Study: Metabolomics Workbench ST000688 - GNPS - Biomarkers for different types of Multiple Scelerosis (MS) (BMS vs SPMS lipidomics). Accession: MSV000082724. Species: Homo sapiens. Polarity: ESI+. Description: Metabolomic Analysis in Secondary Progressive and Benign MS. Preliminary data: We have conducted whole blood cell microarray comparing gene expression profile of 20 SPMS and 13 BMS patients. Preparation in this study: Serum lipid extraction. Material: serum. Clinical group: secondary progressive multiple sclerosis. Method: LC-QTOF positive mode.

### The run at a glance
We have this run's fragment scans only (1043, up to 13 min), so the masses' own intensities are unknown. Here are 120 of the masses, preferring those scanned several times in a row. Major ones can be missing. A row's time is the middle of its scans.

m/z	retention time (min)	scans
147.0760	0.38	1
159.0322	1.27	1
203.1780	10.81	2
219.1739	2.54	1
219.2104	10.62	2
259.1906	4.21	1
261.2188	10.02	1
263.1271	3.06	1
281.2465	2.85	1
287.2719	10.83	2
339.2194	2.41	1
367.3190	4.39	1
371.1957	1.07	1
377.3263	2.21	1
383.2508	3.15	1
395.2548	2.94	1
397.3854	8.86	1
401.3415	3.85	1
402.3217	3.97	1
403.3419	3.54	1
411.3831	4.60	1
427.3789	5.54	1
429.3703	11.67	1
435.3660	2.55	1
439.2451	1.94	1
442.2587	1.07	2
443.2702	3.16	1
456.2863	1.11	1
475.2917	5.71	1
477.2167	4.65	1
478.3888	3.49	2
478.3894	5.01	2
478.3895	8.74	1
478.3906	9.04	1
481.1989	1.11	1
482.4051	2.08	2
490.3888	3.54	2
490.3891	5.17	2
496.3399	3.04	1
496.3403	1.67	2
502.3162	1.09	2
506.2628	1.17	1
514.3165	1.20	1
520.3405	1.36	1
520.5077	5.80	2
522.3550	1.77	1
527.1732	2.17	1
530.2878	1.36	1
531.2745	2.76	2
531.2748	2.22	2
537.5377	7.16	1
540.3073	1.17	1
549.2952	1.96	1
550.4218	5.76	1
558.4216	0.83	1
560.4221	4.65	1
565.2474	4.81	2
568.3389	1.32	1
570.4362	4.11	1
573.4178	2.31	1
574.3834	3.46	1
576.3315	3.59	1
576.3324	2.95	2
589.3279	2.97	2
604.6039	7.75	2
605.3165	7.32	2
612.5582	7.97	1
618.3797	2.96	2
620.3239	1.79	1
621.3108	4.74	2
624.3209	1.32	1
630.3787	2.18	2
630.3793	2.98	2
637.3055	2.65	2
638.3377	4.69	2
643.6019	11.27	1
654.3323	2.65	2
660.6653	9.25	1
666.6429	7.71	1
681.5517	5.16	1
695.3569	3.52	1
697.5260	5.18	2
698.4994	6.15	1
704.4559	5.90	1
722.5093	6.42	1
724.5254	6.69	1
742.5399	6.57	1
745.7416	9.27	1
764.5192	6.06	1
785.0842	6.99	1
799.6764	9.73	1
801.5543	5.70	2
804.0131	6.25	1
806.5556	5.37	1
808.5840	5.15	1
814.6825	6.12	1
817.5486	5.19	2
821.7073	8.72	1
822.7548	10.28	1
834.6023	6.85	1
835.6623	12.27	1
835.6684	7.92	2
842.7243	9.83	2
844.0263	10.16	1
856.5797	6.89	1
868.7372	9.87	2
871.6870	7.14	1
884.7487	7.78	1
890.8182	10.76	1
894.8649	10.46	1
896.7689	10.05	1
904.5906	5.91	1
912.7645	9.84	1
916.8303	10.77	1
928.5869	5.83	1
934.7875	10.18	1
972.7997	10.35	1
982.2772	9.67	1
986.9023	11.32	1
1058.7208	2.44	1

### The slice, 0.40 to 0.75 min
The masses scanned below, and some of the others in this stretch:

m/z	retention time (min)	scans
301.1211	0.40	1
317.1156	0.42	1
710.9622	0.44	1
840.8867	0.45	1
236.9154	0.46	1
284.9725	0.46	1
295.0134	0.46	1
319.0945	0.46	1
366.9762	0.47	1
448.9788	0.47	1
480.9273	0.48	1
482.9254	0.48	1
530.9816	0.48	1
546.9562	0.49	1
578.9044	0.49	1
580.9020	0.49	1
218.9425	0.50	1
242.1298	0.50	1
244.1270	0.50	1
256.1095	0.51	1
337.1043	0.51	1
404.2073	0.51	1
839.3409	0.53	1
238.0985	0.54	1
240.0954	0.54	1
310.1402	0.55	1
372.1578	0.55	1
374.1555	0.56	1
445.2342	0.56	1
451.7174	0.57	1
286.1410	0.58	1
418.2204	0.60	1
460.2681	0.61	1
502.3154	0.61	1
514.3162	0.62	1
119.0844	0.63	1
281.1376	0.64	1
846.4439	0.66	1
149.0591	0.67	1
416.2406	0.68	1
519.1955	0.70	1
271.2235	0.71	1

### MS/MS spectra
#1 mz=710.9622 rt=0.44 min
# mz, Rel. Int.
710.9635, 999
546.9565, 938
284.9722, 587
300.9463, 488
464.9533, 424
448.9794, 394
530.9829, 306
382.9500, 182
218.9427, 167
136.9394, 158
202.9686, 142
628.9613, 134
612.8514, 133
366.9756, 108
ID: Reads as salt cluster ion (C14H24O18PNa7K+). A better scan would help confirm this. (p = 0.90)

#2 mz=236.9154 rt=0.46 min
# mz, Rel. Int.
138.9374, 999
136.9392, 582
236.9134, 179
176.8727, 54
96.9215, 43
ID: Reads as inorganic or metal-containing ion. (p = 0.80)

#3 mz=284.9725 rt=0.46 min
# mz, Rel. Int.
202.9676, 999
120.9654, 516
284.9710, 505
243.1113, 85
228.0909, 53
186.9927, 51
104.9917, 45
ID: Reads as salt cluster ion (C6H9O6Na3K+). (p = 0.97)

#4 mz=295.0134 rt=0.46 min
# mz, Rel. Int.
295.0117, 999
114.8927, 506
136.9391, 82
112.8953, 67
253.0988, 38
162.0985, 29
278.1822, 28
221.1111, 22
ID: Reads as inorganic or metal-containing ion. (p = 0.80)

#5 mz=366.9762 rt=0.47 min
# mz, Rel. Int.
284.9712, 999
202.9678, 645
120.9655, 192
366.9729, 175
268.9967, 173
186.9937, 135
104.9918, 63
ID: Reads as inorganic or metal-containing ion. (p = 0.80)

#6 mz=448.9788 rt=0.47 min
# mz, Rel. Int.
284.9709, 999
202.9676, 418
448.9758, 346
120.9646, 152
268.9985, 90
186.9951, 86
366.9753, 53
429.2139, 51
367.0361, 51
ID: Reads as inorganic or metal-containing ion. (p = 0.80)

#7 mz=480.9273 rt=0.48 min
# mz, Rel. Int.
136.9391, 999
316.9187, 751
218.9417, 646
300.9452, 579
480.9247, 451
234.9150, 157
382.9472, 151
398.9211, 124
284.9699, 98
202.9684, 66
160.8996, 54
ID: Reads as inorganic or metal-containing ion. (p = 0.80)

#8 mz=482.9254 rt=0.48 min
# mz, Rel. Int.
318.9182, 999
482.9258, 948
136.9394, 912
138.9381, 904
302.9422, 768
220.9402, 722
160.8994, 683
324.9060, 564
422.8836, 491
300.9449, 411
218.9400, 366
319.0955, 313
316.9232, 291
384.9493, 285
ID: Reads as inorganic or metal-containing ion. (p = 0.80)

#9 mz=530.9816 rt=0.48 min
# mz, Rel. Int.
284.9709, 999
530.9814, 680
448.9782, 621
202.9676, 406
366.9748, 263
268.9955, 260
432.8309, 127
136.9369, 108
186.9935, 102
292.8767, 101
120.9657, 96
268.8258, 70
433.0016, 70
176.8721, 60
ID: Reads as inorganic or metal-containing ion. (p = 0.80)

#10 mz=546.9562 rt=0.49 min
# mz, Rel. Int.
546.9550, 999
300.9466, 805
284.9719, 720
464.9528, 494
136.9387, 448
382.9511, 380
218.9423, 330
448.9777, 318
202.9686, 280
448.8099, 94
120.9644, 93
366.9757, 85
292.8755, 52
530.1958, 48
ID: Reads as inorganic or metal-containing ion. (p = 0.80)

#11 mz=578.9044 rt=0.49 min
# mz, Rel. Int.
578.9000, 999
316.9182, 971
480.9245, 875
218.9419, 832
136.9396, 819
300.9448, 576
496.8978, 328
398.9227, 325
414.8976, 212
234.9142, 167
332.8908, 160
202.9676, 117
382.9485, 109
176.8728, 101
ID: Reads as inorganic or metal-containing ion. (p = 0.80)

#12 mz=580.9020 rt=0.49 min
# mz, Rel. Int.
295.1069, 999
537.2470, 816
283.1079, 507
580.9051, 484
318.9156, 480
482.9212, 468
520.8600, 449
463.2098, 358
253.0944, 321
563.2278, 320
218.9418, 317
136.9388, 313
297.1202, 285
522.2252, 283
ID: Reads as inorganic or metal-containing ion. A better scan would help confirm this. (p = 0.78)

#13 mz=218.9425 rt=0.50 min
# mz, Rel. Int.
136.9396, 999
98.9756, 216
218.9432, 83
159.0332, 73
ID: Reads as inorganic or metal-containing ion. (p = 0.80)

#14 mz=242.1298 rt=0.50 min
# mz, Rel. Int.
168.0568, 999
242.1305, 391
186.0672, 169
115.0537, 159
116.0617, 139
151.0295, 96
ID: Putatively threo-Dihydrobupropion (C13H20ClNO, [M+H]+): CC(NC(C)(C)C)C(O)c1cccc(Cl)c1 Isomers are not excluded. (Benzenoids > Benzene and substituted derivatives).
Peaks:
- 115.0537 C9H7+
- 116.0617 C9H8+•
- 168.0568 C9H11ClN+ (C4H10O lost)
- 186.0672 C9H13ClNO+ from *NC(C)C(O)c1cccc(Cl)c1
- 242.1305 C13H21ClNO+ precursor

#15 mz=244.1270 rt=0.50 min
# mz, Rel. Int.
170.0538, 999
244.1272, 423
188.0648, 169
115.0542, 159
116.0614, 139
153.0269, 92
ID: Ion formula probably C13H21ClNO+. What was isolated is the M+2 isotope of that ion.

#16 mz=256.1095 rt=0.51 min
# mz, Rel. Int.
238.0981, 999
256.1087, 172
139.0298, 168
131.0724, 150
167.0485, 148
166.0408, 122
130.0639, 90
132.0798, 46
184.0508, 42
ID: Putatively Radafaxine (C13H18ClNO2, [M+H]+): CC1(C)COC(O)(c2cccc(Cl)c2)C(C)N1 The isomer hydroxybupropion (CC(NC(C)(C)CO)C(=O)c1cccc(Cl)c1) fits about as well. Class: Organoheterocyclic compounds / Oxazinanes.
Peaks:
- 130.0639 C9H8N+
- 131.0724 C9H9N+•
- 132.0798 C9H10N+ (C4H9ClO2 lost)
- 139.0298 C8H8Cl+ (C5H11NO2 lost)
- 166.0408 C9H9ClN+ (C4H10O2 lost)
- 167.0485 C9H10ClN+•
- 184.0508 C9H11ClNO+ (C4H8O lost)
- 238.0981 C13H17ClNO+ (H2O lost)
- 256.1087 C13H19ClNO2+ precursor

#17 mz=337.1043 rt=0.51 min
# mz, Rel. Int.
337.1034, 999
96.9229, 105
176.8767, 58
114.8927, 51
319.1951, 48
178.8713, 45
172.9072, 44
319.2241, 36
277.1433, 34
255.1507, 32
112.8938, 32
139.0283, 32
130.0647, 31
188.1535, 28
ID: Ion formula probably C18H18NaO5+. Another ion of the same compound would help confirm this.

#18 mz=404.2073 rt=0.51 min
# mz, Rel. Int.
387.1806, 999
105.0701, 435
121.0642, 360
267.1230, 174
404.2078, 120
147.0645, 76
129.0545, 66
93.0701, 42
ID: C22H30NO6+; most likely C22H26O6 as [M+NH4]+. No structure assigned. (p = 0.99).
Structure candidates for C22H26O6 [M+NH4]+, most likely first:
- Cc1ccc(C2OC3COC(c4ccc(C)cc4)OC3C(C(O)CO)O2)cc1 (0.47)
- Cc1cccc(C2OC3COC(c4cccc(C)c4)OC3C(C(O)CO)O2)c1 (0.06)
- Cc1ccccc1C1OC2COC(c3ccccc3C)OC2C(C(O)CO)O1 (0.05)
- Cc1ccc(C2OCC(C3OC(c4ccc(C)cc4)OC3C(O)CO)O2)cc1 (0.04)
- something else (0.38)
Peaks:
- 93.0701 C7H9+
- 105.0701 C8H9+
- 121.0642 C8H9O+
- 129.0545 C6H9O3+
- 147.0645 C6H11O4+
- 267.1230 C14H19O5+ (C8H11NO lost)
- 387.1806 C22H27O6+ (NH3 lost)
- 404.2078 C22H30NO6+ precursor

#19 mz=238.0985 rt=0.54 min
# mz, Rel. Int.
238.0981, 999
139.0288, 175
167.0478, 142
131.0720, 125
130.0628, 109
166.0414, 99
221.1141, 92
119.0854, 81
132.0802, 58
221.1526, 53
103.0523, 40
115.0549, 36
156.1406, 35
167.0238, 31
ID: Appears at about the same time as scan 16, and together they fit one molecule, C13H18ClNO2, as [M+H]+ there and [M+H-H2O]+ here. That would make the ion C13H17ClNO+.

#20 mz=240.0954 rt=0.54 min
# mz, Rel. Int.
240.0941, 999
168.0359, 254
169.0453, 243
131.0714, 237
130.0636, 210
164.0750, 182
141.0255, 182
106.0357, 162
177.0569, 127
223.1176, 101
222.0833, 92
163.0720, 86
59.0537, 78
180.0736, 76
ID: Neutral losses: H2O to 222.0833, C2H4O2 to 180.0736. Formula: undetermined. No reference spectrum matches.

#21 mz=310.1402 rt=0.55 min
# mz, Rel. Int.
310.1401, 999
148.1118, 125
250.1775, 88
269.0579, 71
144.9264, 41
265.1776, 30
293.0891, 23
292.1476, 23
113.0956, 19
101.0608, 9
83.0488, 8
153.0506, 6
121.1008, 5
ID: Tentatively Fluoxetine, CNCCC(Oc1ccc(C(F)(F)F)cc1)c1ccccc1 (C17H18F3NO, [M+H]+).

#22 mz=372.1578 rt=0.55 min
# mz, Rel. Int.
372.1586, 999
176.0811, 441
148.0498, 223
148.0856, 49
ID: Neutral formula C19H22ClN5O ([M+H]+); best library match Trazodone, SMILES O=c1n(CCCN2CCN(c3cccc(Cl)c3)CC2)nc2ccccn12. Class: Organoheterocyclic compounds > Diazinanes.
Peaks:
- 148.0498 C7H6N3O+ from *Cn1nc2ccccn2c1=O
- 148.0856 C8H10N3+
- 176.0811 C9H10N3O+ from *CCCn1nc2ccccn2c1=O
- 372.1586 C19H23ClN5O+ precursor

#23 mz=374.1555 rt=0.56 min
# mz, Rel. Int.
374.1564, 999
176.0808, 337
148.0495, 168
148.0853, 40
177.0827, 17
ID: [M+H]+ of C19H22ClN5O, probably Trazodone, O=c1n(CCCN2CCN(c3cccc(Cl)c3)CC2)nc2ccccn12. What was isolated is the M+2 isotope of that ion. (p = 0.74)

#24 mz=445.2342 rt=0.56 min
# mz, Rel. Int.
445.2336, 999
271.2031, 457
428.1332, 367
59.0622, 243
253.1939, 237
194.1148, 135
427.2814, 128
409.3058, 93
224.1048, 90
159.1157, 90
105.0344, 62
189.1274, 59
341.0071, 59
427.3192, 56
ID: Ion formula probably C24H33N2O6+. Another ion of the same compound would help confirm this. (p = 0.59).
Peaks:
- 105.0344 C7H5O+
- 159.1157 C12H15+
- 189.1274 C13H17O+
- 224.1048 C15H14NO+
- 253.1939 C19H25+ (C5H8N2O6 lost)
- 271.2031 C19H27O+ (C5H6N2O5 lost)
- 445.2336 C24H33N2O6+ precursor

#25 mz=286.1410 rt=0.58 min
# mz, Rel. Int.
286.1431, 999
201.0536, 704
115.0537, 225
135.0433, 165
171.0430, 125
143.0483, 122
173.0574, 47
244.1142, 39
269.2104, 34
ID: Ion formula C17H20NO3+; adduct and structure open. (p = 1.00). Likely class: Benzodioxoles.
Peaks:
- 115.0537 C9H7+ (C8H13NO3 lost)
- 135.0433 C8H7O2+ (C9H13NO lost)
- 143.0483 C10H7O+ (C7H13NO2 lost)
- 171.0430 C11H7O2+ (C6H13NO lost)
- 201.0536 C12H9O3+ (C5H11N lost)
- 286.1431 C17H20NO3+ precursor

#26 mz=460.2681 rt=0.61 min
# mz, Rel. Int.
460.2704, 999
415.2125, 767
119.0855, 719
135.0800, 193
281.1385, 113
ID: Ion formula probably C26H38NO6+. (p = 0.59).
Peaks:
- 119.0855 C9H11+
- 135.0800 C9H11O+
- 281.1385 C15H21O5+ (C11H17NO lost)
- 415.2125 C24H31O6+ (C2H7N lost)
- 460.2704 C26H38NO6+ precursor

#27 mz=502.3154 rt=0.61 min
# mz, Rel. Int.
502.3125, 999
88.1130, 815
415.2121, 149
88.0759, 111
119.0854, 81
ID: Ranked ion formulas (unconfirmed): C29H44NO6+ 0.58. If C29H44NO6+: peaks explained: 415.2121 C24H31O6+, 119.0854 C9H11+. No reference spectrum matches.

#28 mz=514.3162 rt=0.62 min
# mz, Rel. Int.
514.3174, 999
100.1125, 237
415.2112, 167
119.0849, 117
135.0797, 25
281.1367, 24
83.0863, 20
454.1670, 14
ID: Fragments with one fitting formula: 119.0849 C9H11+, 100.1125 C6H14N+, 83.0863 C6H11+. Ranked ion formulas (unconfirmed): C30H44NO6+ 0.49. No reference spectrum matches.

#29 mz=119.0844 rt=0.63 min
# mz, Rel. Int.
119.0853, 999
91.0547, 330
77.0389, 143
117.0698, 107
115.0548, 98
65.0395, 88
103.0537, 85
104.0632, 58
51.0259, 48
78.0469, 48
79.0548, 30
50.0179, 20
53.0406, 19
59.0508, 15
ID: Ion formula C9H11+; adduct and structure open. (p = 1.00). Likely class: Benzene and substituted derivatives.
Peaks:
- 65.0395 C5H5+ (C4H6 lost)
- 77.0389 C6H5+ (C3H6 lost)
- 78.0469 C6H6+•
- 79.0548 C6H7+ (C3H4 lost)
- 91.0547 C7H7+ (C2H4 lost)
- 103.0537 C8H7+ (CH4 lost)
- 119.0853 C9H11+ precursor

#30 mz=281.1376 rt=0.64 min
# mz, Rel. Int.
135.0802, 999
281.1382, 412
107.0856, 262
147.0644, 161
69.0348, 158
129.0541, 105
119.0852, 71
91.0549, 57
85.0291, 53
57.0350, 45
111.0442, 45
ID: Ion formula C15H21O5+; adduct and structure open. (p = 0.99).
Peaks:
- 85.0291 C4H5O2+ (C11H16O3 lost)
- 91.0549 C7H7+ (C8H14O5 lost)
- 107.0856 C8H11+ (C7H10O5 lost)
- 111.0442 C6H7O2+ (C9H14O3 lost)
- 119.0852 C9H11+ (C6H10O5 lost)
- 129.0541 C6H9O3+ (C9H12O2 lost)
- 135.0802 C9H11O+ (C6H10O4 lost)
- 147.0644 C6H11O4+ (C9H10O lost)
- 281.1382 C15H21O5+ precursor

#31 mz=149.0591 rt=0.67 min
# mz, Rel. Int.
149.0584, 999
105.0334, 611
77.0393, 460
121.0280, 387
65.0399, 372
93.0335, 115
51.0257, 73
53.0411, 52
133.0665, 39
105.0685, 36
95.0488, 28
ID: Ion formula C9H9O2+; adduct and structure open. (p = 1.00).
Structure candidates for C9H10O3 [M+H-H2O]+, most likely first:
- Ethyl salicylate, CCOC(=O)c1ccccc1O (0.36)
- 2-Ethoxybenzoic acid, CCOc1ccccc1C(=O)O (0.03)
- something else (0.61)
Peaks:
- 77.0393 C6H5+ (C3H4O2 lost)
- 93.0335 C6H5O+ (C3H4O lost)
- 95.0488 C6H7O+ (C3H2O lost)
- 105.0334 C7H5O+ (C2H4O lost)
- 105.0685 C8H9+ (CO2 lost)
- 121.0280 C7H5O2+ (C2H4 lost)
- 149.0584 C9H9O2+ precursor

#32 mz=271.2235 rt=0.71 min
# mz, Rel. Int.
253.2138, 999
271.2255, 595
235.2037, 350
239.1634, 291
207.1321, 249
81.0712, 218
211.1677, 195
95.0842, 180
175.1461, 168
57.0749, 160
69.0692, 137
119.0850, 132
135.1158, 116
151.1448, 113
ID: Fragments with one fitting formula: 69.0692 C5H9+. Formula: undetermined. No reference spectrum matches.

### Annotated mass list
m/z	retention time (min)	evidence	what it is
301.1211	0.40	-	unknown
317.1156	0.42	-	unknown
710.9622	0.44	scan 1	probably a salt cluster ion
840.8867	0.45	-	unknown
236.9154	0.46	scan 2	probably an inorganic or metal-containing ion
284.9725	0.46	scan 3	probably a salt cluster ion
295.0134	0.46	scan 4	probably an inorganic or metal-containing ion
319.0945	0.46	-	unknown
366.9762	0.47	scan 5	probably an inorganic or metal-containing ion
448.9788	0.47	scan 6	probably an inorganic or metal-containing ion
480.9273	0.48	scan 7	probably an inorganic or metal-containing ion
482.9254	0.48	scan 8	probably an inorganic or metal-containing ion
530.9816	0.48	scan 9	probably an inorganic or metal-containing ion
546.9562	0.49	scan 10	probably an inorganic or metal-containing ion
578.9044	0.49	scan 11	probably an inorganic or metal-containing ion
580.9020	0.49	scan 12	probably an inorganic or metal-containing ion
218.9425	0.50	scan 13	probably an inorganic or metal-containing ion
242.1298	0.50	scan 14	putatively threo-Dihydrobupropion, C13H20ClNO [M+H]+
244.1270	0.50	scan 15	perhaps an isotope peak of C13H21ClNO+
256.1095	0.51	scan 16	putatively Radafaxine or an isomer, C13H18ClNO2 [M+H]+
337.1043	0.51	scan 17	tentatively C18H18NaO5+
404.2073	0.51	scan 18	probably C22H26O6 [M+NH4]+
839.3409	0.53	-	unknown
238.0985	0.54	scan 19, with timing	probably [M+H-H2O]+ of the molecule that gives 256.1095 (putatively Radafaxine or an isomer)
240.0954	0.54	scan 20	unknown
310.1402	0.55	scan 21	tentatively Fluoxetine, C17H18F3NO [M+H]+
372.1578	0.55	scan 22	putatively Trazodone, C19H22ClN5O [M+H]+
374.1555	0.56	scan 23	perhaps an isotope peak of C19H23ClN5O+
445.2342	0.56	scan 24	tentatively C24H33N2O6+
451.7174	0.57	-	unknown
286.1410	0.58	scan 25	C17H20NO3+
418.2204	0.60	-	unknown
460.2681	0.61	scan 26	tentatively C26H38NO6+
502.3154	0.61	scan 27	unknown
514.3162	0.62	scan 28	unknown
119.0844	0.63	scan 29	C9H11+
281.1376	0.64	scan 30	C15H21O5+
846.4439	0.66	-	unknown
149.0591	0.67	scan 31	C9H9O2+
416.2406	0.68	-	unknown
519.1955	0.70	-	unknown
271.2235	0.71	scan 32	unknown

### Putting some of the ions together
- At 0.51 min, 2 masses probably come from one molecule, putatively Radafaxine or an isomer (C13H18ClNO2): 256.1095 [M+H]+ and 238.0985 [M+H-H2O]+.